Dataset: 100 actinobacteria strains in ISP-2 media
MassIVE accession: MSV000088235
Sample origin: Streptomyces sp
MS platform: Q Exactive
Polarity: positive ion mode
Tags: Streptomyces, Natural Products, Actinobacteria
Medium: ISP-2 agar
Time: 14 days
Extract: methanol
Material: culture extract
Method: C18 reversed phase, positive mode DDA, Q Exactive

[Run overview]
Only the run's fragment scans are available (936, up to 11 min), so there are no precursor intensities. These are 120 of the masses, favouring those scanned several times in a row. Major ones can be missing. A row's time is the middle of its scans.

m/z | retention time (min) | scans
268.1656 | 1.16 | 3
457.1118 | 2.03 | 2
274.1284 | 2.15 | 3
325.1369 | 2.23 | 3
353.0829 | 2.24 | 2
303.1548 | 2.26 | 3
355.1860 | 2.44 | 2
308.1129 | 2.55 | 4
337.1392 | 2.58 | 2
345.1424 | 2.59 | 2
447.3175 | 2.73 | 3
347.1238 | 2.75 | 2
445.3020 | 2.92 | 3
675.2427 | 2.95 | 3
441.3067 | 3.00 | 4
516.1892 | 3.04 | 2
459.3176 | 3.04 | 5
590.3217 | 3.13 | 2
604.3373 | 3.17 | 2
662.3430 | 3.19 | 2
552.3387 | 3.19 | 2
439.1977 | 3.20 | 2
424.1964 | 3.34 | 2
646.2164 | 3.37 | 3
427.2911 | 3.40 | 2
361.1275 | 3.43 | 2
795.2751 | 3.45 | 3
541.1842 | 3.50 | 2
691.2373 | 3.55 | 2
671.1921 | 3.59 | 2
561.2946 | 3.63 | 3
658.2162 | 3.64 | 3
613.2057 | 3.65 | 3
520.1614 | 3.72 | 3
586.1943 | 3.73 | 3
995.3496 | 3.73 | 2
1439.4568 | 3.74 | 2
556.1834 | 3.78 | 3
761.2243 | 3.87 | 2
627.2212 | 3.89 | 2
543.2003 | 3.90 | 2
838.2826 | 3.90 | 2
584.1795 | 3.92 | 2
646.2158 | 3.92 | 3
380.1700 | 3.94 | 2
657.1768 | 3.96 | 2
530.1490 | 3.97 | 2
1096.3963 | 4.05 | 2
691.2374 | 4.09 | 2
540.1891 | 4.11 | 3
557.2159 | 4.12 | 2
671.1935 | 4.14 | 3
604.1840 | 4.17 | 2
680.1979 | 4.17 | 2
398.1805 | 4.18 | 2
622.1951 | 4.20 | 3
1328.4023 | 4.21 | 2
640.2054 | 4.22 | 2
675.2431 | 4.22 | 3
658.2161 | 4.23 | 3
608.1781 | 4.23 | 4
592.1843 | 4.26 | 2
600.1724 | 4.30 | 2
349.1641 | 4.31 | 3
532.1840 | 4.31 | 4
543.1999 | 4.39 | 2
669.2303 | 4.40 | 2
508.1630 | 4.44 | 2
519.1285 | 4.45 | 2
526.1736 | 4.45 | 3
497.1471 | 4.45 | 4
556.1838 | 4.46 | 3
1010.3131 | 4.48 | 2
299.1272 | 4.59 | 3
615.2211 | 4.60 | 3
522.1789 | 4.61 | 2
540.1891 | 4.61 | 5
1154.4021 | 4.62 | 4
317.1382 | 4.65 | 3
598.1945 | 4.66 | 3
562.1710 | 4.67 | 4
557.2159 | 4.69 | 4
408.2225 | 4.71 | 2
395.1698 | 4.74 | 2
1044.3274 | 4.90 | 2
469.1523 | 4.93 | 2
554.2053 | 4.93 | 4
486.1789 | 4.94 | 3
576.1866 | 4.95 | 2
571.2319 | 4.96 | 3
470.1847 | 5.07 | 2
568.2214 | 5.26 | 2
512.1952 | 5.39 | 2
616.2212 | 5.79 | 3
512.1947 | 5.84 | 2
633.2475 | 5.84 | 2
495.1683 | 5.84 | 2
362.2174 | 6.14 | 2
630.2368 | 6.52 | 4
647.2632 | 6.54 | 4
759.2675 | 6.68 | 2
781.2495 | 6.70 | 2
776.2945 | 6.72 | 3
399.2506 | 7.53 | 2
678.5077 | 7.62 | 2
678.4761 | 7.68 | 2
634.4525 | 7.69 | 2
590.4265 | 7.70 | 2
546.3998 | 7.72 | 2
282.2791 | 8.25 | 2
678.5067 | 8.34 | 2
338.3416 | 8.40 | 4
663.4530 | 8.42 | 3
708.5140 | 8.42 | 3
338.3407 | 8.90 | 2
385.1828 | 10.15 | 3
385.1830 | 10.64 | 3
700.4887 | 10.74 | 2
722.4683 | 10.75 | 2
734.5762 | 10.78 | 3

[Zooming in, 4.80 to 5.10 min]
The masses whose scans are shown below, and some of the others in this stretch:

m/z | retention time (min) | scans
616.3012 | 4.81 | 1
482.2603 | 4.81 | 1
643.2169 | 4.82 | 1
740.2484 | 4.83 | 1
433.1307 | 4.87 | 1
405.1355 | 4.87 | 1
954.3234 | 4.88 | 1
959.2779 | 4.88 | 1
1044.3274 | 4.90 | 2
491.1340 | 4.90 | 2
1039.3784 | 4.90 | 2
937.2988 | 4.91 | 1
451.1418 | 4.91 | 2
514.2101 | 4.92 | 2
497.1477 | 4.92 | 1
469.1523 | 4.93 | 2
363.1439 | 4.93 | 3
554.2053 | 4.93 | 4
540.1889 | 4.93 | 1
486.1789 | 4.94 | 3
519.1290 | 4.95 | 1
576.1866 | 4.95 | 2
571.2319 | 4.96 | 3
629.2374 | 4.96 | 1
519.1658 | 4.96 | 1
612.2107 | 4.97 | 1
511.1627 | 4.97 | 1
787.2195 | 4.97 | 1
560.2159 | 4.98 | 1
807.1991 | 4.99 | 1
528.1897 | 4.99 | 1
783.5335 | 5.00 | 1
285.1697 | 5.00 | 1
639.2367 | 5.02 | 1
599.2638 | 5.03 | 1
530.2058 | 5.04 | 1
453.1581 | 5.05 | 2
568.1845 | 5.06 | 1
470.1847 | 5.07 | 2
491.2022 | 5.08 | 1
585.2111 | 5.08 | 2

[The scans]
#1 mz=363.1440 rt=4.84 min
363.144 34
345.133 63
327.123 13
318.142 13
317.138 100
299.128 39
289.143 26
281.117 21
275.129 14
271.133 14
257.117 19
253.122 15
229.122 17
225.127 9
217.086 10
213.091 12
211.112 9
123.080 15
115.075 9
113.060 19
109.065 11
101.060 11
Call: C19H23O7+; most likely C19H22O7 as [M+H]+. No structure assigned.
Peak formulas, by exact mass: 327.123 C19H19O5+ (2 H2O lost); 299.128 C18H19O4+ (CH2O2 + H2O lost); 289.143 C17H21O4+ (C2H2O3 lost); 281.117 C18H17O3+; 275.129 C16H19O4+ (C3H4O3 lost); 271.133 C17H19O3+ (C2H4O4 lost); 257.117 C16H17O3+; 253.122 C17H17O2+; 229.122 C15H17O2+; 225.127 C16H17O+; 217.086 C13H13O3+; 213.091 C14H13O2+; 211.112 C15H15O+; 123.080 C8H11O+; 115.075 C6H11O2+; 113.060 C6H9O2+; 109.065 C7H9O+; 101.060 C5H9O2+

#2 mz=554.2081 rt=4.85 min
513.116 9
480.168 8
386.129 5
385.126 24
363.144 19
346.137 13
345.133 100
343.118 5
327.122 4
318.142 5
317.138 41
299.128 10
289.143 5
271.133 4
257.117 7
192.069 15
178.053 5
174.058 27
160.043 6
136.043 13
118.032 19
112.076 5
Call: C26H36NO10S+; most likely C26H35NO10S as [M+H]+. No structure assigned. Likely class: Carboxylic acids and derivatives.
Peak formulas, by exact mass: 480.168 C23H30NO8S+ (C3H6O2 lost); 343.118 C19H19O6+; 327.122 C19H19O5+; 299.128 C18H19O4+; 289.143 C17H21O4+; 257.117 C16H17O3+; 192.069 C7H14NO3S+; 178.053 C6H12NO3S+; 174.058 C7H12NO2S+; 160.043 C6H10NO2S+; 136.043 C4H10NO2S+; 118.032 C4H8NOS+; 112.076 C6H10NO+

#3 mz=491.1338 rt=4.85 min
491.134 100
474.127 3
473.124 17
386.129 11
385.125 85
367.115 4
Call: Losses from the precursor: H2O to 473.124.

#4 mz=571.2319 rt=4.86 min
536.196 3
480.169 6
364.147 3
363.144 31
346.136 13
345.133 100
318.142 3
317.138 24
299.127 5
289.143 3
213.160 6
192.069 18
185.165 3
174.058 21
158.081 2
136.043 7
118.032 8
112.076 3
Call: Elutes with scan 2, and the two masses fit one molecule, C26H35NO10S, as [M+H]+ there and [M+NH4]+ here. That would make the ion C26H39N2O10S+.
Peak formulas, by exact mass: 480.169 C23H30NO8S+ (C3H9NO2 lost); 213.160 C11H21N2O2+; 192.069 C7H14NO3S+; 174.058 C7H12NO2S+; 136.043 C4H10NO2S+; 118.032 C4H8NOS+

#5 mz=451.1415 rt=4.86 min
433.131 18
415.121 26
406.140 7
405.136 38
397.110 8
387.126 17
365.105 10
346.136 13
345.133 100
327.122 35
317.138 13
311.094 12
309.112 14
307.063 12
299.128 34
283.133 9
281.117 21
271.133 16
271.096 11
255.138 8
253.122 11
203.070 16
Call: C22H27O8S+; most likely C22H26O8S as [M+H]+. No structure assigned.
Peak formulas, by exact mass: 433.131 C22H25O7S+ (H2O lost); 415.121 C22H23O6S+ (2 H2O lost); 405.136 C21H25O6S+ (CH2O2 lost); 397.110 C22H21O5S+ (3 H2O lost); 387.126 C21H23O5S+ (CH2O2 + H2O lost); 365.105 C18H21O6S+ (C4H6O2 lost); 327.122 C19H19O5+; 311.094 C15H19O5S+; 309.112 C19H17O4+; 307.063 C15H15O5S+; 299.128 C18H19O4+; 283.133 C18H19O3+; 281.117 C18H17O3+; 271.133 C17H19O3+; 271.096 C16H15O4+; 255.138 C17H19O2+; 253.122 C17H17O2+; 203.070 C12H11O3+

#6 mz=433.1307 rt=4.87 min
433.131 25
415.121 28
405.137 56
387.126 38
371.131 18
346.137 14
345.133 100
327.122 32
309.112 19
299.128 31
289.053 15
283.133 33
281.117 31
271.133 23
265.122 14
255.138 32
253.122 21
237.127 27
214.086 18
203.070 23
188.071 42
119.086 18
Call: Elutes with scan 5, and together they fit one molecule, C22H26O8S, as [M+H]+ there and [M+H-H2O]+ here. So this ion is probably C22H25O7S+.
Peak formulas, by exact mass: 433.131 C22H25O7S+ (precursor); 415.121 C22H23O6S+ (H2O lost); 405.137 C21H25O6S+ (CO lost); 387.126 C21H23O5S+ (CH2O2 lost); 371.131 C21H23O4S+ (CH2O3 lost); 327.122 C19H19O5+; 309.112 C19H17O4+; 299.128 C18H19O4+; 289.053 C15H13O4S+; 283.133 C18H19O3+; 281.117 C18H17O3+; 271.133 C17H19O3+; 265.122 C18H17O2+; 255.138 C17H19O2+; 253.122 C17H17O2+; 237.127 C17H17O+; 203.070 C12H11O3+; 119.086 C9H11+

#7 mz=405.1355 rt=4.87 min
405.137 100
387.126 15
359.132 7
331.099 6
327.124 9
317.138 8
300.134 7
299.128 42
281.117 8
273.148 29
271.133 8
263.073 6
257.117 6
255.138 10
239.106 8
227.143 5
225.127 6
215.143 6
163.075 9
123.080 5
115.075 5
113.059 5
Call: Losses from the precursor: H2O to 387.126. Formula candidates: C21H25O6S+, score 0.46.

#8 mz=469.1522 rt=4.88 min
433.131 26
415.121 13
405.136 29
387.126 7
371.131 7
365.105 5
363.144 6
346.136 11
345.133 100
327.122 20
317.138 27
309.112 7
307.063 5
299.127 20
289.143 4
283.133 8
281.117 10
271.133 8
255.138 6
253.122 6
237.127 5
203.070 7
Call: The ion is C22H29O9S+. Another ion of the same compound would help confirm this.
Peak formulas, by exact mass: 433.131 C22H25O7S+ (2 H2O lost); 415.121 C22H23O6S+ (3 H2O lost); 405.136 C21H25O6S+ (CH2O2 + H2O lost); 387.126 C21H23O5S+; 371.131 C21H23O4S+; 365.105 C18H21O6S+; 327.122 C19H19O5+; 309.112 C19H17O4+; 307.063 C15H15O5S+; 299.127 C18H19O4+; 289.143 C17H21O4+; 283.133 C18H19O3+; 281.117 C18H17O3+; 271.133 C17H19O3+; 255.138 C17H19O2+; 253.122 C17H17O2+; 237.127 C17H17O+; 203.070 C12H11O3+

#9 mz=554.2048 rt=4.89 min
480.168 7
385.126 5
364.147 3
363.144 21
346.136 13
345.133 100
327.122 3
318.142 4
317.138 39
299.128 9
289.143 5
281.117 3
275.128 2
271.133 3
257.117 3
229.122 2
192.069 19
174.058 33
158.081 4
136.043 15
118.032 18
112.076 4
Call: C26H36NO10S+; most likely C26H35NO10S as [M+H]+. No structure assigned. Likely class: Carboxylic acids and derivatives.
Peak formulas, by exact mass: 480.168 C23H30NO8S+ (C3H6O2 lost); 299.128 C18H19O4+; 289.143 C17H21O4+; 192.069 C7H14NO3S+; 174.058 C7H12NO2S+; 158.081 C7H12NO3+; 136.043 C4H10NO2S+; 118.032 C4H8NOS+; 112.076 C6H10NO+

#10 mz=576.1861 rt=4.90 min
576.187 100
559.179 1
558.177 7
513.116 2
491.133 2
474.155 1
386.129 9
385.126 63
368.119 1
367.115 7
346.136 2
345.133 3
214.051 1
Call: Elutes with scan 2, and the two masses fit one molecule, C26H35NO10S, as [M+H]+ there and [M+Na]+ here. So this ion is probably C26H35NNaO10S+.
Peak formulas, by exact mass: 576.187 C26H35NNaO10S+ (precursor); 558.177 C26H33NNaO9S+ (H2O lost); 367.115 C19H20NaO6+

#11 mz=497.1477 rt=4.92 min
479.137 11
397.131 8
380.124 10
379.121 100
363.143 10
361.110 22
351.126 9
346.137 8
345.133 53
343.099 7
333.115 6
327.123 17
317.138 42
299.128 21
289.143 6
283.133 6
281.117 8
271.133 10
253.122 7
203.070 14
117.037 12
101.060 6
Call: C23H29O10S+; most likely C23H28O10S as [M+H]+. No structure assigned.
Peak formulas, by exact mass: 479.137 C23H27O9S+ (H2O lost); 397.131 C19H25O7S+; 379.121 C19H23O6S+; 361.110 C19H21O5S+; 351.126 C18H23O5S+; 343.099 C19H19O4S+; 333.115 C18H21O4S+; 327.123 C19H19O5+; 299.128 C18H19O4+; 289.143 C17H21O4+; 283.133 C18H19O3+; 281.117 C18H17O3+; 271.133 C17H19O3+; 253.122 C17H17O2+; 203.070 C12H11O3+; 117.037 C5H9OS+; 101.060 C5H9O2+

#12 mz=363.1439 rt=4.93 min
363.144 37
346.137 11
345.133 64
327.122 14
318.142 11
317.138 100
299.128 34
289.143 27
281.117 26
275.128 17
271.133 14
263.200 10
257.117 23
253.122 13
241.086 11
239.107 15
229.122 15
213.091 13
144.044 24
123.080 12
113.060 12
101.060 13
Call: The ion is C19H23O7+.
Peak formulas, by exact mass: 327.122 C19H19O5+ (2 H2O lost); 299.128 C18H19O4+ (CH2O2 + H2O lost); 289.143 C17H21O4+ (C2H2O3 lost); 281.117 C18H17O3+; 275.128 C16H19O4+ (C3H4O3 lost); 271.133 C17H19O3+ (C2H4O4 lost); 257.117 C16H17O3+; 253.122 C17H17O2+; 241.086 C15H13O3+; 239.107 C16H15O2+; 229.122 C15H17O2+; 213.091 C14H13O2+; 123.080 C8H11O+; 113.060 C6H9O2+; 101.060 C5H9O2+

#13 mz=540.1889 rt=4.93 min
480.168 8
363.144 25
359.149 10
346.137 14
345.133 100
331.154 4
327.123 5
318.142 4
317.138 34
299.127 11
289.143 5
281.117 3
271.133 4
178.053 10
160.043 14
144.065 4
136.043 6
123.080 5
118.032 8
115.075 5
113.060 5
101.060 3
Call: Ion formula probably C25H34NO10S+.
Peak formulas, by exact mass: 480.168 C23H30NO8S+ (C2H4O2 lost); 359.149 C20H23O6+; 331.154 C19H23O5+; 327.123 C19H19O5+; 299.127 C18H19O4+; 289.143 C17H21O4+; 271.133 C17H19O3+; 178.053 C6H12NO3S+; 160.043 C6H10NO2S+; 136.043 C4H10NO2S+; 123.080 C8H11O+; 118.032 C4H8NOS+; 115.075 C6H11O2+; 113.060 C6H9O2+

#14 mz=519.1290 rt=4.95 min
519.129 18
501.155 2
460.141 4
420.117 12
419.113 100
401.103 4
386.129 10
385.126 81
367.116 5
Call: Comes out with scan 11, and together they fit one molecule, C23H28O10S, as [M+H]+ there and [M+Na]+ here. So this ion is probably C23H28NaO10S+.
Peak formulas, by exact mass: 519.129 C23H28NaO10S+ (precursor); 419.113 C19H24NaO7S+; 401.103 C19H22NaO6S+; 385.126 C19H22NaO7+

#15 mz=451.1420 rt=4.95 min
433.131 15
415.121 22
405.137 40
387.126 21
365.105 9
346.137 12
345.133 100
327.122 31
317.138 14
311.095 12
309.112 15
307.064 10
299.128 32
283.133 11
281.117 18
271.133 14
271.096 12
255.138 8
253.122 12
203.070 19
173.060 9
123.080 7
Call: C22H27O8S+; most likely C22H26O8S as [M+H]+. No structure assigned.
Peak formulas, by exact mass: 433.131 C22H25O7S+ (H2O lost); 415.121 C22H23O6S+ (2 H2O lost); 405.137 C21H25O6S+ (CH2O2 lost); 387.126 C21H23O5S+ (CH2O2 + H2O lost); 365.105 C18H21O6S+ (C4H6O2 lost); 327.122 C19H19O5+; 311.095 C15H19O5S+; 309.112 C19H17O4+; 307.064 C15H15O5S+; 299.128 C18H19O4+; 283.133 C18H19O3+; 281.117 C18H17O3+; 271.133 C17H19O3+; 271.096 C16H15O4+; 255.138 C17H19O2+; 253.122 C17H17O2+; 203.070 C12H11O3+; 173.060 C11H9O2+; 123.080 C8H11O+

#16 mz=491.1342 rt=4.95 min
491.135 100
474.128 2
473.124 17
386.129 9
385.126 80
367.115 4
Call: Losses from the precursor: H2O to 473.124.

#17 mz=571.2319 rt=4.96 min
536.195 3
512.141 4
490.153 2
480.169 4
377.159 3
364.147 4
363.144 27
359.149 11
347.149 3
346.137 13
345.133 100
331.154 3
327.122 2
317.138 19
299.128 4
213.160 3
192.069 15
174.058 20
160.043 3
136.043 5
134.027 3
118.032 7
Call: Comes out with scan 2, and together they fit one molecule, C26H35NO10S, as [M+H]+ there and [M+NH4]+ here. That would make the ion C26H39N2O10S+.
Peak formulas, by exact mass: 192.069 C7H14NO3S+; 174.058 C7H12NO2S+; 136.043 C4H10NO2S+; 118.032 C4H8NOS+

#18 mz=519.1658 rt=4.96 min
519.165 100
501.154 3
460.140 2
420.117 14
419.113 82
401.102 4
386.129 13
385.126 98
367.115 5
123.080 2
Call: Formula candidates: C24H32NaO9S+, score 0.14.

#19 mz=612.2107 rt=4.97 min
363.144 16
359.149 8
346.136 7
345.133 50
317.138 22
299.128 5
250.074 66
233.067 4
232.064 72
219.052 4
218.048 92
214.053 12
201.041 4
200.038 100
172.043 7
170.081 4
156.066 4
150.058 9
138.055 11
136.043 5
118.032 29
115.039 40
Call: Small ions: 138.055 C7H8NO2+, 115.039 C5H7O3+.

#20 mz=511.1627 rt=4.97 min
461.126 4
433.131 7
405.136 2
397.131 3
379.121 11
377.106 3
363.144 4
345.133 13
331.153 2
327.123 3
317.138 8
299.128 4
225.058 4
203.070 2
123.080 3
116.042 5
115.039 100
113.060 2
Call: Losses from the precursor: C5H8O4 to 379.121. Small ions: 115.039 C5H7O3+. Formula candidates: C24H31O10S+, score 0.11.

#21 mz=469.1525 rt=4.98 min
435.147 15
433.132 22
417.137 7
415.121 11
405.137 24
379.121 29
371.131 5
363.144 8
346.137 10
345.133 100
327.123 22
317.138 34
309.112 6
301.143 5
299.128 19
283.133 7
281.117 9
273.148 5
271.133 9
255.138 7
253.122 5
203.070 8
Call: The ion is C22H29O9S+. Another ion of the same compound would help confirm this.
Peak formulas, by exact mass: 433.132 C22H25O7S+ (2 H2O lost); 415.121 C22H23O6S+ (3 H2O lost); 405.137 C21H25O6S+ (CH2O2 + H2O lost); 379.121 C19H23O6S+ (C3H6O3 lost); 371.131 C21H23O4S+; 327.123 C19H19O5+; 309.112 C19H17O4+; 301.143 C18H21O4+; 299.128 C18H19O4+; 283.133 C18H19O3+; 281.117 C18H17O3+; 273.148 C17H21O3+; 271.133 C17H19O3+; 255.138 C17H19O2+; 253.122 C17H17O2+; 203.070 C12H11O3+

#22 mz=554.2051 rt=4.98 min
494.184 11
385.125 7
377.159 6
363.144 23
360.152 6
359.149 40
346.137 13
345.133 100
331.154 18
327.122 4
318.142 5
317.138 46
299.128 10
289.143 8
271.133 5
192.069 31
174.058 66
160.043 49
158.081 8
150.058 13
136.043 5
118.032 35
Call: C26H36NO10S+; most likely C26H35NO10S as [M+H]+. No structure assigned. Likely class: Carboxylic acids and derivatives.
Peak formulas, by exact mass: 494.184 C24H32NO8S+ (C2H4O2 lost); 377.159 C20H25O7+; 359.149 C20H23O6+; 331.154 C19H23O5+; 327.122 C19H19O5+; 299.128 C18H19O4+; 289.143 C17H21O4+; 271.133 C17H19O3+; 192.069 C7H14NO3S+; 174.058 C7H12NO2S+; 160.043 C6H10NO2S+; 158.081 C7H12NO3+; 150.058 C5H12NO2S+; 136.043 C4H10NO2S+; 118.032 C4H8NOS+

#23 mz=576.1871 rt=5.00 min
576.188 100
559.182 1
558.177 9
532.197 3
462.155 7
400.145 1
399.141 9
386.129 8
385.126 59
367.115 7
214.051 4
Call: Comes out with scan 2, and the two masses fit one molecule, C26H35NO10S, as [M+H]+ there and [M+Na]+ here. So this ion is probably C26H35NNaO10S+.
Peak formulas, by exact mass: 576.188 C26H35NNaO10S+ (precursor); 558.177 C26H33NNaO9S+ (H2O lost); 532.197 C25H35NNaO8S+ (CO2 lost); 399.141 C20H24NaO7+; 367.115 C19H20NaO6+

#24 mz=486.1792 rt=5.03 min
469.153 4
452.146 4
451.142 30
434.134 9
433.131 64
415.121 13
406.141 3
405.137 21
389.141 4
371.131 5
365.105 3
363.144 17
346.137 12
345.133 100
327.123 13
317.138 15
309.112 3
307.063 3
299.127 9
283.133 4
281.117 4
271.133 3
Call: Losses from the precursor: H2O + NH3 to 451.142. Formula candidates: C22H32NO9S+, score 0.38.

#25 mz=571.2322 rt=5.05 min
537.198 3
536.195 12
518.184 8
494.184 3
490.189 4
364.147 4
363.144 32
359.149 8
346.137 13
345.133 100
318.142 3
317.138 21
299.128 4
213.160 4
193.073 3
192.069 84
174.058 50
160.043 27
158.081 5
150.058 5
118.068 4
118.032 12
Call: This mass peaks at the same time as that of scan 2, and together they fit one molecule, C26H35NO10S, as [M+H]+ there and [M+NH4]+ here. That would make the ion C26H39N2O10S+.
Peak formulas, by exact mass: 536.195 C26H34NO9S+ (H2O + NH3 lost); 518.184 C26H32NO8S+ (2 H2O + NH3 lost); 192.069 C7H14NO3S+; 174.058 C7H12NO2S+; 160.043 C6H10NO2S+; 158.081 C7H12NO3+; 150.058 C5H12NO2S+; 118.032 C4H8NOS+

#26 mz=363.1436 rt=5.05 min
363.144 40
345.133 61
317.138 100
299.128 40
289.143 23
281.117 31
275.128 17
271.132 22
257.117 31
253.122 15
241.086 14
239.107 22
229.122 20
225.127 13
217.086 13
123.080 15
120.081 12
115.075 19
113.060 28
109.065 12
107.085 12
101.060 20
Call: Level 4: C19H23O7+.
Peak formulas, by exact mass: 299.128 C18H19O4+ (CH2O2 + H2O lost); 289.143 C17H21O4+ (C2H2O3 lost); 281.117 C18H17O3+; 275.128 C16H19O4+ (C3H4O3 lost); 271.132 C17H19O3+ (C2H4O4 lost); 257.117 C16H17O3+; 253.122 C17H17O2+; 241.086 C15H13O3+; 239.107 C16H15O2+; 229.122 C15H17O2+; 225.127 C16H17O+; 217.086 C13H13O3+; 123.080 C8H11O+; 115.075 C6H11O2+; 113.060 C6H9O2+; 109.065 C7H9O+; 107.085 C8H11+; 101.060 C5H9O2+

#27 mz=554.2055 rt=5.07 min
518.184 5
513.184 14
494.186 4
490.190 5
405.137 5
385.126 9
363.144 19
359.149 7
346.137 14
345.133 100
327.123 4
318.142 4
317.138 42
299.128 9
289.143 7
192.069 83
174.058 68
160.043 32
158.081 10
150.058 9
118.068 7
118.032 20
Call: C26H36NO10S+; most likely C26H35NO10S as [M+H]+. No structure assigned. Likely class: Carboxylic acids and derivatives.
Peak formulas, by exact mass: 518.184 C26H32NO8S+ (2 H2O lost); 490.190 C25H32NO7S+ (CH2O2 + H2O lost); 405.137 C21H25O6S+; 359.149 C20H23O6+; 327.123 C19H19O5+; 299.128 C18H19O4+; 289.143 C17H21O4+; 192.069 C7H14NO3S+; 174.058 C7H12NO2S+; 160.043 C6H10NO2S+; 158.081 C7H12NO3+; 150.058 C5H12NO2S+; 118.068 C5H12NS+; 118.032 C4H8NOS+

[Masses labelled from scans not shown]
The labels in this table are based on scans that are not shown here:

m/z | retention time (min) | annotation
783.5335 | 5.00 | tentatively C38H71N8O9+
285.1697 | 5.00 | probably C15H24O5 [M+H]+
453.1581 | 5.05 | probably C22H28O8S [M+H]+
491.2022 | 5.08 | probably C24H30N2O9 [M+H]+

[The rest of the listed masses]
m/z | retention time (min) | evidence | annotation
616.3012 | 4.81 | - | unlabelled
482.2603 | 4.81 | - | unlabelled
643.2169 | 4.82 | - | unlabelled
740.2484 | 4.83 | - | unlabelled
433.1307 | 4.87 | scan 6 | probably C22H25O7S+
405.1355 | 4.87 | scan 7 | unlabelled
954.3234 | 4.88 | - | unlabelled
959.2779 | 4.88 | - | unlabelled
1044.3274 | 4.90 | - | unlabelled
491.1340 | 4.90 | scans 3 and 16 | unlabelled
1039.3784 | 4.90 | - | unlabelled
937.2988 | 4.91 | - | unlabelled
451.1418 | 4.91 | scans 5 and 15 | probably C22H26O8S [M+H]+
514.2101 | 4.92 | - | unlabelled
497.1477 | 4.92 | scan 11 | probably C23H28O10S [M+H]+
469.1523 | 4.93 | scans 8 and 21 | probably C22H29O9S+
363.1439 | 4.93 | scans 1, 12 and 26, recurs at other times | probably C19H22O7 [M+H]+ (perhaps background, or a peak's tail)
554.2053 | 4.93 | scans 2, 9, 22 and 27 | probably C26H35NO10S [M+H]+
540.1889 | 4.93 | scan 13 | tentatively C25H34NO10S+
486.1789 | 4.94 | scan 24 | unlabelled
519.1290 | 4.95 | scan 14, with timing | probably [M+Na]+ of the molecule that gives 497.1477 (C23H28O10S)
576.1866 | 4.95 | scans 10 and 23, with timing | probably [M+Na]+ of the molecule that gives 554.2053 (C26H35NO10S)
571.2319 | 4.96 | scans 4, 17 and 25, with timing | probably [M+NH4]+ of the molecule that gives 554.2053 (C26H35NO10S)
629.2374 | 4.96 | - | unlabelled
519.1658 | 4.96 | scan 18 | unlabelled
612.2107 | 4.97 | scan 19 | unlabelled
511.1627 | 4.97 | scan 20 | unlabelled
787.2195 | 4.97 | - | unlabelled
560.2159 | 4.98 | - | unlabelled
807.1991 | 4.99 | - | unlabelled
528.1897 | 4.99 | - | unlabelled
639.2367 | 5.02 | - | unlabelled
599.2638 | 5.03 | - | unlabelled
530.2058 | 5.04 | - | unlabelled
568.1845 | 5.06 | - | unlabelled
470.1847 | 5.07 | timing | probably [M+NH4]+ of the molecule that gives 453.1581 (C22H28O8S)
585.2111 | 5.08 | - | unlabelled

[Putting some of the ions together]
- At 4.92 min, 2 masses probably come from one molecule, C23H28O10S: 497.1477 [M+H]+ and 519.1290 [M+Na]+.
- At 4.93 min, 3 masses probably come from one molecule, C26H35NO10S: 554.2053 [M+H]+, 576.1866 [M+Na]+ and 571.2319 [M+NH4]+.
- At 5.05 min, 2 masses probably come from one molecule, C22H28O8S: 453.1581 [M+H]+ and 470.1847 [M+NH4]+.